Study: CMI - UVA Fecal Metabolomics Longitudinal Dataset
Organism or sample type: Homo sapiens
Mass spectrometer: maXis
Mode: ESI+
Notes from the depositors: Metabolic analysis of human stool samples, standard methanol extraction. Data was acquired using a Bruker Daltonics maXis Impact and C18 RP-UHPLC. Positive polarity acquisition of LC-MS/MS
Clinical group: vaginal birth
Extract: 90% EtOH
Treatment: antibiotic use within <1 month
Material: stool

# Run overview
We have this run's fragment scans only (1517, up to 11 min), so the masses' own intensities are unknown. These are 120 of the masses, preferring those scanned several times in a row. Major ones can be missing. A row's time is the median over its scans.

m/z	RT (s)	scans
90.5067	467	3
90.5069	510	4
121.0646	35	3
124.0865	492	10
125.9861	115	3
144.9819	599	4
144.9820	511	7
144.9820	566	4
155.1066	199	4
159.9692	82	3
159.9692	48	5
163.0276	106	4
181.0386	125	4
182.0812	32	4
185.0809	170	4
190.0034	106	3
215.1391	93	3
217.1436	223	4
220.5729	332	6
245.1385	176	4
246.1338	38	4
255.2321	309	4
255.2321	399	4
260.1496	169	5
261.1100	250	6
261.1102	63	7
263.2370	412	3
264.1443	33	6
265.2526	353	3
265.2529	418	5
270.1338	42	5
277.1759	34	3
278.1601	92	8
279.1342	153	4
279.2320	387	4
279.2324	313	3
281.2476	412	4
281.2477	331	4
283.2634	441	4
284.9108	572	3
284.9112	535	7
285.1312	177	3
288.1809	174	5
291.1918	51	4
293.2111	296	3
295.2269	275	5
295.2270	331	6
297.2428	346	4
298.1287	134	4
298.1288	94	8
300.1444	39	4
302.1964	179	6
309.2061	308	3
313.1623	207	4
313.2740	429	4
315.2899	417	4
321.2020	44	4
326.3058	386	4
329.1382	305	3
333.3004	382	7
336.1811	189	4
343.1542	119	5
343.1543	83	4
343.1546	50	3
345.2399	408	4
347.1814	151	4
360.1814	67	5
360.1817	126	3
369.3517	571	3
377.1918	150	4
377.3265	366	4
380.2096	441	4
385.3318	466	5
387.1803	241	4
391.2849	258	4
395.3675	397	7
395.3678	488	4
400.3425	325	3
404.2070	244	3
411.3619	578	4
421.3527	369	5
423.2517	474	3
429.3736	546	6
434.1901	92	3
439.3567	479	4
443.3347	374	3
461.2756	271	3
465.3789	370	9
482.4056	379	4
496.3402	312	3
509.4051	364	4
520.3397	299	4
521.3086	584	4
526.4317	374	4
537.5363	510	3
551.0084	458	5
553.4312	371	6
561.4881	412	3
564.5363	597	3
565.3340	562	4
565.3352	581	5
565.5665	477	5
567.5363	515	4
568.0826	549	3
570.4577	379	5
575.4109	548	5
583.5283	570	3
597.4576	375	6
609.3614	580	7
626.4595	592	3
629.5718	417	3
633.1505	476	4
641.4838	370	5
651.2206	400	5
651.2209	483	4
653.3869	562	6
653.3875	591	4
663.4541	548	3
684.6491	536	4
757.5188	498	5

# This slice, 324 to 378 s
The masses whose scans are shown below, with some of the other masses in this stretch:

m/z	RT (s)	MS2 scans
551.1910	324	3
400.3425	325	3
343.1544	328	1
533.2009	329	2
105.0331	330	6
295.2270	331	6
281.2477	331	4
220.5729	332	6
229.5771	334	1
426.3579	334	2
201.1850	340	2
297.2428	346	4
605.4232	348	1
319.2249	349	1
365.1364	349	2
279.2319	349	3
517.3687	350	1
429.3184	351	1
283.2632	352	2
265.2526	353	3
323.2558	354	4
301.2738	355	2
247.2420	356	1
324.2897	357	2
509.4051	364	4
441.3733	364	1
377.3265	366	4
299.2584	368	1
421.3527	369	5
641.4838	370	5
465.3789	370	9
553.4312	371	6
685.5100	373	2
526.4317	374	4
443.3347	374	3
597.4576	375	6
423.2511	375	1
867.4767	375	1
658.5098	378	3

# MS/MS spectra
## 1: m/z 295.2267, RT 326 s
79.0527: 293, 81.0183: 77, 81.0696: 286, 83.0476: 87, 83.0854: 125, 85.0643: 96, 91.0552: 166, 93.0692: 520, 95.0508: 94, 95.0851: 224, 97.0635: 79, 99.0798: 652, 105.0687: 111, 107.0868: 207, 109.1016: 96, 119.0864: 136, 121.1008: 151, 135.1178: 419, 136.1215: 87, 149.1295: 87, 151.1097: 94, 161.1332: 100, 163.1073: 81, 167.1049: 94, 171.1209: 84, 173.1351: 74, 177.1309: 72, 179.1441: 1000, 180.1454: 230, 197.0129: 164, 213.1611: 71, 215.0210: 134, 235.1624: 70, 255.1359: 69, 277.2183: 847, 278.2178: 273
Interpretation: Ion formula C18H31O3+; adduct and structure open. A better scan would help confirm this.

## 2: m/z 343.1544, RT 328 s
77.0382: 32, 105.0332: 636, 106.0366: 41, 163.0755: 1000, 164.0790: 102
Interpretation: Tentatively Di(propylene glycol) dibenzoate, CC(COCC(C)OC(=O)c1ccccc1)OC(=O)c1ccccc1 (C20H22O5, [M+H]+). (p = 0.51).
Structure candidates for C20H22O5 [M+H]+, most likely first: Di(propylene glycol) dibenzoate, CC(COCC(C)OC(=O)c1ccccc1)OC(=O)c1ccccc1 (0.51); 2-(2-benzoyloxypropoxy)propyl benzoate, CC(COC(=O)c1ccccc1)OCC(C)OC(=O)c1ccccc1 (0.09); 3-(3-benzoyloxypropoxy)propyl benzoate, O=C(OCCCOCCCOC(=O)c1ccccc1)c1ccccc1 (0.08); 2-(1-benzoyloxypropan-2-yloxy)propyl benzoate, CC(COC(=O)c1ccccc1)OC(C)COC(=O)c1ccccc1 (0.08); something else (0.24)
Peak formulas, by exact mass: 163.0755 C10H11O2+; 105.0332 C7H5O+

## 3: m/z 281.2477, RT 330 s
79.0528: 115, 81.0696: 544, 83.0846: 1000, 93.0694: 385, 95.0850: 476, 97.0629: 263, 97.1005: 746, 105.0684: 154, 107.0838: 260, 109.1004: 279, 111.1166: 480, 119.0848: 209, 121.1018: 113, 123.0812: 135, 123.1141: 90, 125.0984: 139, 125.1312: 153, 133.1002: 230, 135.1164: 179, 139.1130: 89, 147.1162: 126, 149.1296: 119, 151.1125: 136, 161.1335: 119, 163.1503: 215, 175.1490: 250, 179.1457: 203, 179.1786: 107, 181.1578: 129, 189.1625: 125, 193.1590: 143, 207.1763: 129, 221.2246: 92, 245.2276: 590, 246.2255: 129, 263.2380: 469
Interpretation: Ion C18H33O2+, likely [M+H]+ of C18H32O2; structure open. (p = 0.82).
Peak formulas, by exact mass: 193.1590 C13H21O+; 181.1578 C12H21O+; 179.1786 C13H23+; 147.1162 C11H15+; 135.1164 C10H15+; 133.1002 C10H13+; 123.0812 C8H11O+; 121.1018 C9H13+; 119.0848 C9H11+; 111.1166 C8H15+; 109.1004 C8H13+; 97.1005 C7H13+; 95.0850 C7H11+; 93.0694 C7H9+; 83.0846 C6H11+; 81.0696 C6H9+

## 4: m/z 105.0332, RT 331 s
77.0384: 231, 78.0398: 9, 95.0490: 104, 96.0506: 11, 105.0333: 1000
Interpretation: Ion formula C7H5O+; adduct and structure open. A better scan would help confirm this. (p = 0.96).
Structure candidates for C7H4O [M+H]+, most likely first: bicyclo[3.1.0]hexa-1,3,5-triene-2-carbaldehyde, O=Cc1ccc2cc1-2 (0.07); bicyclo[2.2.1]hepta-1(6),3,5-trien-2-one, O=C1C=C2C=C=C1C2 (0.04); hept-1-en-3,5-diyn-1-one, CC#CC#CC=C=O (0.03); something else (0.86)
Peak formulas, by exact mass: 105.0333 C7H5O+ precursor; 77.0384 C6H5+

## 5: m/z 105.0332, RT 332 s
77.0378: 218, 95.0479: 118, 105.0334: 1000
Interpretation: Ion formula C7H5O+; adduct and structure open. A better scan would help confirm this. (p = 0.96).
Structure candidates for C7H4O [M+H]+, most likely first: bicyclo[3.1.0]hexa-1,3,5-triene-2-carbaldehyde, O=Cc1ccc2cc1-2 (0.07); bicyclo[2.2.1]hepta-1(6),3,5-trien-2-one, O=C1C=C2C=C=C1C2 (0.04); hept-1-en-3,5-diyn-1-one, CC#CC#CC=C=O (0.03); something else (0.86)
Peak formulas, by exact mass: 105.0334 C7H5O+ precursor; 77.0378 C6H5+

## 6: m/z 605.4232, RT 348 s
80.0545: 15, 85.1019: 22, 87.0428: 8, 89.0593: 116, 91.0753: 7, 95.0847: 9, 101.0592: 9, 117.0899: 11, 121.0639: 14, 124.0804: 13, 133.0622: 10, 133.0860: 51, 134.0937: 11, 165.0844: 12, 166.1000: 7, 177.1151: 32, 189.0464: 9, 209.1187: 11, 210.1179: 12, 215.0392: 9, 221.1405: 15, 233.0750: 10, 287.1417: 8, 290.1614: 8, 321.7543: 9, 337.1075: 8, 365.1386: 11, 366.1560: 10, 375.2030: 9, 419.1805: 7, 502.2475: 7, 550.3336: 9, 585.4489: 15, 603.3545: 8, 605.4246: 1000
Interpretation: Tentatively Polidocanol, CCCCCCCCCCCCOCCOCCOCCOCCOCCOCCOCCOCCOCCO or a related isomer (C30H62O10, [M+Na]+). (p = 0.56).
Peak formulas, by exact mass: 605.4246 C30H62NaO10+ precursor; 215.0392 C5H11O9+; 133.0860 C6H13O3+; 121.0639 C8H9O+; 117.0899 C6H13O2+; 101.0592 C5H9O2+; 95.0847 C7H11+; 91.0753 C4H11O2+; 89.0593 C4H9O2+; 85.1019 C6H13+

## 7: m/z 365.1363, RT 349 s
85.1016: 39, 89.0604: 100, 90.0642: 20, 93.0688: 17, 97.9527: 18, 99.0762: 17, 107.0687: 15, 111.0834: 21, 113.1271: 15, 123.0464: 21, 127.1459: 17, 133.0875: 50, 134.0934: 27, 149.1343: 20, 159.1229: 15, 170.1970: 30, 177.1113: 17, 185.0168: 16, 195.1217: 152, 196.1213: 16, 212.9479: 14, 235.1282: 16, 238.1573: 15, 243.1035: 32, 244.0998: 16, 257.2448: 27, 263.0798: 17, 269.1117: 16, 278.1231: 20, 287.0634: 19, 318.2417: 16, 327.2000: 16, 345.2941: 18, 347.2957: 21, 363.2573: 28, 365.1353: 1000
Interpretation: Ion formula C20H22NaO5+; adduct and structure open. This ion alone may not settle the call.

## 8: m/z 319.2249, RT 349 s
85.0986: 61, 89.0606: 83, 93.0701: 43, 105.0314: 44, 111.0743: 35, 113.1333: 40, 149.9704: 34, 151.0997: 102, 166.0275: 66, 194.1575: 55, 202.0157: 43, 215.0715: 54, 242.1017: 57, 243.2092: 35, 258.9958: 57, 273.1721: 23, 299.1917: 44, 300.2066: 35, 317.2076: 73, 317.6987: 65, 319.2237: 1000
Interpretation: Ion formula C18H32NaO3+; adduct and structure open. This ion alone may not settle the call.

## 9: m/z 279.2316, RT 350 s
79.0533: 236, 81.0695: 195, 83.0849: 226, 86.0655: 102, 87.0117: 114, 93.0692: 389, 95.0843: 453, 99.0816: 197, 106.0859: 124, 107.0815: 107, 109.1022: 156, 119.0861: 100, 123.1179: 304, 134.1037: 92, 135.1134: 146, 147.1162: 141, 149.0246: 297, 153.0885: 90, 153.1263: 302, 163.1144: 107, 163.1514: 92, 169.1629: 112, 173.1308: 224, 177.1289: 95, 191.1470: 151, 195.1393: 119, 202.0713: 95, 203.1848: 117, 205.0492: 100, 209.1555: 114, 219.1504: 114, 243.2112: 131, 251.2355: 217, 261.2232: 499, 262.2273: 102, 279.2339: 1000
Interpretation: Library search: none. No confident formula. Neutral losses: CO to 251.2355. By mass alone: 147.1162 C11H15+, 93.0692 C7H9+, 83.0849 C6H11+, 81.0695 C6H9+.

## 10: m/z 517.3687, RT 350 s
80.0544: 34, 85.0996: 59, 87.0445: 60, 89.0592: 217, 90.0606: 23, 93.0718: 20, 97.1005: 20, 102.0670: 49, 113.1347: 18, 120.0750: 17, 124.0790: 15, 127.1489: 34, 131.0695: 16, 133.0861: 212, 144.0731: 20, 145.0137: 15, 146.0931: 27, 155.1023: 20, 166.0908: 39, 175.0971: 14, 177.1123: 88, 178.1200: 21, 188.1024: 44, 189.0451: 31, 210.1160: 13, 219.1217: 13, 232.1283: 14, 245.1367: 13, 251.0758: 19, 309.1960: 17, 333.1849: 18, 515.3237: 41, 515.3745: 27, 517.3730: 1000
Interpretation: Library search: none. No confident formula. By mass alone: 133.0861 C6H13O3+, 131.0695 C6H11O3+, 97.1005 C7H13+, 89.0592 C4H9O2+. Possible markers: 133.0861 (polyethylene glycol unit), 89.0592 (polyethylene glycol unit).

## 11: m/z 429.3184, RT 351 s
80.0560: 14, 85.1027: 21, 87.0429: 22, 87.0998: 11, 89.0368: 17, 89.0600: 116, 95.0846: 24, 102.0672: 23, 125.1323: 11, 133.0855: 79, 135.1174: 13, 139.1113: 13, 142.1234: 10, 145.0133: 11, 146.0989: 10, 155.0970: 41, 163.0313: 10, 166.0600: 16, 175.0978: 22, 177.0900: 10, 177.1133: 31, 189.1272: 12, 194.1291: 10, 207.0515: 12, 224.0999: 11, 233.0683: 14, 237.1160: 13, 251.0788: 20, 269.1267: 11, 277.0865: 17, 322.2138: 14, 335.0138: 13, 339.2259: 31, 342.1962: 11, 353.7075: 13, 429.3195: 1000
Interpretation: Best ion formula, uncertain: C22H46NaO6+. This ion alone may not settle the call. (p = 0.71).
Peak formulas, by exact mass: 429.3195 C22H46NaO6+ precursor; 189.1272 C13H17O+; 139.1113 C9H15O+; 135.1174 C10H15+; 125.1323 C9H17+; 95.0846 C7H11+; 87.0429 C4H7O2+

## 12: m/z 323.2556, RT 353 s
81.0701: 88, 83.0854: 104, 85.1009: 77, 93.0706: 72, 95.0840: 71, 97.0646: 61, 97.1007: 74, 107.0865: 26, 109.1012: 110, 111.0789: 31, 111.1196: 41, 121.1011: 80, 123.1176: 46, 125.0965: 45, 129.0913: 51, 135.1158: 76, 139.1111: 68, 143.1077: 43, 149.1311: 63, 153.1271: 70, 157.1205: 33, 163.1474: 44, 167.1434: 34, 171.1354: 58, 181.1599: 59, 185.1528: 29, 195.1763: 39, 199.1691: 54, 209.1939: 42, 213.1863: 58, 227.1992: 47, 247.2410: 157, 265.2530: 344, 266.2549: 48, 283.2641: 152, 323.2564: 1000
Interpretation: Best ion formula, uncertain: C18H36NaO3+. (p = 0.85).
Peak formulas, by exact mass: 323.2564 C18H36NaO3+ precursor; 265.2530 C18H33O+; 247.2410 C18H31+; 227.1992 C14H27O2+; 199.1691 C12H23O2+; 185.1528 C11H21O2+; 167.1434 C11H19O+; 163.1474 C12H19+; 153.1271 C10H17O+; 139.1111 C9H15O+; 135.1158 C10H15+; 129.0913 C7H13O2+; 125.0965 C8H13O+; 121.1011 C9H13+; 109.1012 C8H13+; 97.1007 C7H13+; 97.0646 C6H9O+; 93.0706 C7H9+; 85.1009 C6H13+; 83.0854 C6H11+; 81.0701 C6H9+

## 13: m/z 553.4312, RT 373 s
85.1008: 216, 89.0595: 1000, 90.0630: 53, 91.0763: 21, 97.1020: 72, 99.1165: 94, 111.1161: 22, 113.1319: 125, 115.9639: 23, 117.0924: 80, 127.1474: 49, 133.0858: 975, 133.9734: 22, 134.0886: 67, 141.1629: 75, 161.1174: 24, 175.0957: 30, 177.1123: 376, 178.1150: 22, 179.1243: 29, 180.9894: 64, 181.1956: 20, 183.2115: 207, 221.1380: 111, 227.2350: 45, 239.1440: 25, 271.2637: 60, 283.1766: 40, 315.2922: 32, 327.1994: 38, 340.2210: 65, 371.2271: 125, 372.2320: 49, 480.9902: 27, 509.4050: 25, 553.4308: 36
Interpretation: Ion C29H61O9+, likely [M+H]+ of C29H60O9; structure open. (p = 0.95).
Structure candidates for C29H60O9 [M+H]+, most likely first: CCCCCCCCCCCCCOCCOCCOCCOCCOCCOCCOCCOCCO (0.36); CC(C)CCCCCCCCCCOCCOCCOCCOCCOCCOCCOCCOCCO (0.05); something else (0.59)
Peak formulas, by exact mass: 553.4308 C29H61O9+ precursor; 371.2271 C16H35O9+; 221.1380 C10H21O5+; 177.1123 C8H17O4+; 141.1629 C10H21+; 133.0858 C6H13O3+; 127.1474 C9H19+; 113.1319 C8H17+; 99.1165 C7H15+; 97.1020 C7H13+; 89.0595 C4H9O2+; 85.1008 C6H13+

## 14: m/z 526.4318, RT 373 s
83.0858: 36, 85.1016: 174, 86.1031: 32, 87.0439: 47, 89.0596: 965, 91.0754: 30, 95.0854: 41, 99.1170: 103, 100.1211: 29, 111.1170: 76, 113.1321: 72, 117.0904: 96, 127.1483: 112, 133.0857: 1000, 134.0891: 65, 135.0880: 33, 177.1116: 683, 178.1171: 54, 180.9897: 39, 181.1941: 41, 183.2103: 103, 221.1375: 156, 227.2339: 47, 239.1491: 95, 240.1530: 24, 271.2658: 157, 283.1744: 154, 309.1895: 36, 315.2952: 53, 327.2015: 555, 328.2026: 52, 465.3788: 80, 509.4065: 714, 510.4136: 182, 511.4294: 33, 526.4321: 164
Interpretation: Ion C27H60NO8+, likely [M+NH4]+ of C27H56O8; structure open. (p = 0.96).
Structure candidates for C27H56O8 [M+NH4]+, most likely first: CCCCCCCCCCCCCOCCOCCOCCOCCOCCOCCOCCO (0.23); CC(C)CCCCCCCCCCOCCOCCOCCOCCOCCOCCOCCO (0.15); something else (0.62)
Peak formulas, by exact mass: 526.4321 C27H60NO8+ precursor; 465.3788 C25H53O7+; 327.2015 C14H31O8+; 283.1744 C12H27O7+; 239.1491 C10H23O6+; 183.2103 C13H27+; 181.1941 C13H25+; 127.1483 C9H19+; 117.0904 C6H13O2+; 113.1321 C8H17+; 111.1170 C8H15+; 99.1170 C7H15+; 95.0854 C7H11+; 87.0439 C4H7O2+; 85.1016 C6H13+

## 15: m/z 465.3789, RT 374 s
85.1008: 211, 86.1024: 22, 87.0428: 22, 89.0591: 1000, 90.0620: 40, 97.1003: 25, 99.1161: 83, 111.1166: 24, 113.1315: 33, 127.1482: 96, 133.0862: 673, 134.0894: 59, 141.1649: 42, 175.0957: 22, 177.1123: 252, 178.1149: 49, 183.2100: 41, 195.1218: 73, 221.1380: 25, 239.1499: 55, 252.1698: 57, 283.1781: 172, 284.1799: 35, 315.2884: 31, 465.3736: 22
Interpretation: Ion C25H53O7+, likely [M+H]+ of C25H52O7; structure open. (p = 0.98).
Peak formulas, by exact mass: 465.3736 C25H53O7+ precursor; 195.1218 C8H19O5+; 183.2100 C13H27+; 127.1482 C9H19+; 99.1161 C7H15+; 85.1008 C6H13+

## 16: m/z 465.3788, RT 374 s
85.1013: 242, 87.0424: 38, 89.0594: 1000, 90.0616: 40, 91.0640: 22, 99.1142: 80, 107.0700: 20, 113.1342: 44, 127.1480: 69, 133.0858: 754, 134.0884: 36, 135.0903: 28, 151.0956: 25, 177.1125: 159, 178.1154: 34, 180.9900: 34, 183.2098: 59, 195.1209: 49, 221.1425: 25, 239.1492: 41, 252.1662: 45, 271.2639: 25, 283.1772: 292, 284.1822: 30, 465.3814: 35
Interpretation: Ion C25H53O7+, likely [M+H]+ of C25H52O7; structure open. (p = 0.98). Class: Organooxygen compounds.
Peak formulas, by exact mass: 465.3814 C25H53O7+ precursor; 239.1492 C10H23O6+; 183.2098 C13H27+; 127.1480 C9H19+; 85.1013 C6H13+

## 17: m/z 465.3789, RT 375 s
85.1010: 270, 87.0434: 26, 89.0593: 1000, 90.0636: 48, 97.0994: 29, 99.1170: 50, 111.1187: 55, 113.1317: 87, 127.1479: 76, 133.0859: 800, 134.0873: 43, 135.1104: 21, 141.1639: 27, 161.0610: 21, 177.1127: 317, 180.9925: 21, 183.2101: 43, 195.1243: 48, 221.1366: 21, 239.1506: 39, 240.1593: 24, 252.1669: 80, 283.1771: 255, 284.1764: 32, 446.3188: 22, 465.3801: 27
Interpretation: Ion C25H53O7+, likely [M+H]+ of C25H52O7; structure open. (p = 0.97).
Peak formulas, by exact mass: 465.3801 C25H53O7+ precursor; 183.2101 C13H27+; 127.1479 C9H19+; 113.1317 C8H17+; 99.1170 C7H15+; 85.1010 C6H13+

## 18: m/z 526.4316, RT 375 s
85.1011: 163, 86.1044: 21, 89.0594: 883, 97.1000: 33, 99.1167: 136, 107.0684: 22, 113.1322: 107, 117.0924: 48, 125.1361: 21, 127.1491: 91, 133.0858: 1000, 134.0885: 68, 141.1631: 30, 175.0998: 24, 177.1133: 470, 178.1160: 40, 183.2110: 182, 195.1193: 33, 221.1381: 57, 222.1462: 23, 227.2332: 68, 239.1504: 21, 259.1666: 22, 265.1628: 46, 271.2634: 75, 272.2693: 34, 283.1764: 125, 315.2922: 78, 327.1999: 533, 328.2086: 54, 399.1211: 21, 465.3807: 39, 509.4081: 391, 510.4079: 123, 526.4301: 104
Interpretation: Ion C27H60NO8+, likely [M+NH4]+ of C27H56O8; structure open. (p = 0.93).
Structure candidates for C27H56O8 [M+NH4]+, most likely first: CCCCCCCCCCCCCOCCOCCOCCOCCOCCOCCOCCO (0.19); CCCCCCCCCCCC(C)OCCOCCOCCOCCOCCOCCOCCO (in silico) (0.10); something else (0.71)
Peak formulas, by exact mass: 526.4301 C27H60NO8+ precursor; 327.1999 C14H31O8+; 271.2634 C17H35O2+; 183.2110 C13H27+; 113.1322 C8H17+; 99.1167 C7H15+; 85.1011 C6H13+

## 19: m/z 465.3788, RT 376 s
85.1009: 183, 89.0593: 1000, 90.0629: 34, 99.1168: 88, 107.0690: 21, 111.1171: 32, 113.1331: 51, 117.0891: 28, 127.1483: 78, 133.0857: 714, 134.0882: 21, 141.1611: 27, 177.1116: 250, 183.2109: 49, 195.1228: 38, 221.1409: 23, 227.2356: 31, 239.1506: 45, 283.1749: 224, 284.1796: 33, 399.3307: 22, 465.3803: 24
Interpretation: Ion C25H53O7+, likely [M+H]+ of C25H52O7; structure open. (p = 0.98).
Peak formulas, by exact mass: 465.3803 C25H53O7+ precursor; 283.1749 C12H27O7+; 183.2109 C13H27+; 127.1483 C9H19+; 113.1331 C8H17+; 99.1168 C7H15+; 85.1009 C6H13+

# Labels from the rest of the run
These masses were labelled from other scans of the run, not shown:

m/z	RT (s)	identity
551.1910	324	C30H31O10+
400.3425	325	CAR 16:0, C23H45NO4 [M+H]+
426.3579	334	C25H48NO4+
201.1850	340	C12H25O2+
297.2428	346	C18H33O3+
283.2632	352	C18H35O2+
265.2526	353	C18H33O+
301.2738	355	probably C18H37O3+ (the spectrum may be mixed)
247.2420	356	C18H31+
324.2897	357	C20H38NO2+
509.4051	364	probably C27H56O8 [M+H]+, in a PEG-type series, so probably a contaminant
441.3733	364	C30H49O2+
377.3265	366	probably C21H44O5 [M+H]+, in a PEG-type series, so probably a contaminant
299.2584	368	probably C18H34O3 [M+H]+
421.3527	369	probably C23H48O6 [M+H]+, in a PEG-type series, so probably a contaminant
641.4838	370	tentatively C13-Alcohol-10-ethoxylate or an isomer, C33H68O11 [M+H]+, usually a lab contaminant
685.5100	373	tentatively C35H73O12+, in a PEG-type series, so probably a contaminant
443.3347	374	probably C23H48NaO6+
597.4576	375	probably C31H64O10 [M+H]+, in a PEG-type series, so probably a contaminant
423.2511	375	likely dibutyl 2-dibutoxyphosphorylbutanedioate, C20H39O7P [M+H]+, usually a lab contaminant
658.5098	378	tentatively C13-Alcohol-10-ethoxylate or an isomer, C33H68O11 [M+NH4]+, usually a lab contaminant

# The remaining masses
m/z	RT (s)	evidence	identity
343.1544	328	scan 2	tentatively Di(propylene glycol) dibenzoate, C20H22O5 [M+H]+, usually a lab contaminant
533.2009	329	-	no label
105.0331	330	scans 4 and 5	probably C7H5O+
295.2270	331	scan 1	probably C18H31O3+
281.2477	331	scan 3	probably C18H32O2 [M+H]+
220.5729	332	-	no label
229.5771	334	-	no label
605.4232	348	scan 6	tentatively Polidocanol or an isomer, C30H62O10 [M+Na]+, usually a lab contaminant
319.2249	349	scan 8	probably C18H32NaO3+
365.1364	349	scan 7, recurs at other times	probably C20H22NaO5+ (perhaps background, or a peak's tail)
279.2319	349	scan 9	no label
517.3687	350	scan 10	no label
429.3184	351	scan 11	tentatively C22H46NaO6+
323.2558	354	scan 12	tentatively C18H36NaO3+
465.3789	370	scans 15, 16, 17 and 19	probably C25H52O7 [M+H]+, in a PEG-type series, so probably a contaminant
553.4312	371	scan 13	probably C29H60O9 [M+H]+, in a PEG-type series, so probably a contaminant
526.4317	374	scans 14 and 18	probably C27H56O8 [M+NH4]+
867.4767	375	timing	probably [2M+Na]+ of the molecule that gives 423.2511 (likely dibutyl 2-dibutoxyphosphorylbutanedioate), usually a lab contaminant

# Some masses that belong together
- At 375 s, 2 masses probably come from one molecule, likely dibutyl 2-dibutoxyphosphorylbutanedioate (C20H39O7P), usually a lab contaminant: 423.2511 [M+H]+ and 867.4767 [2M+Na]+.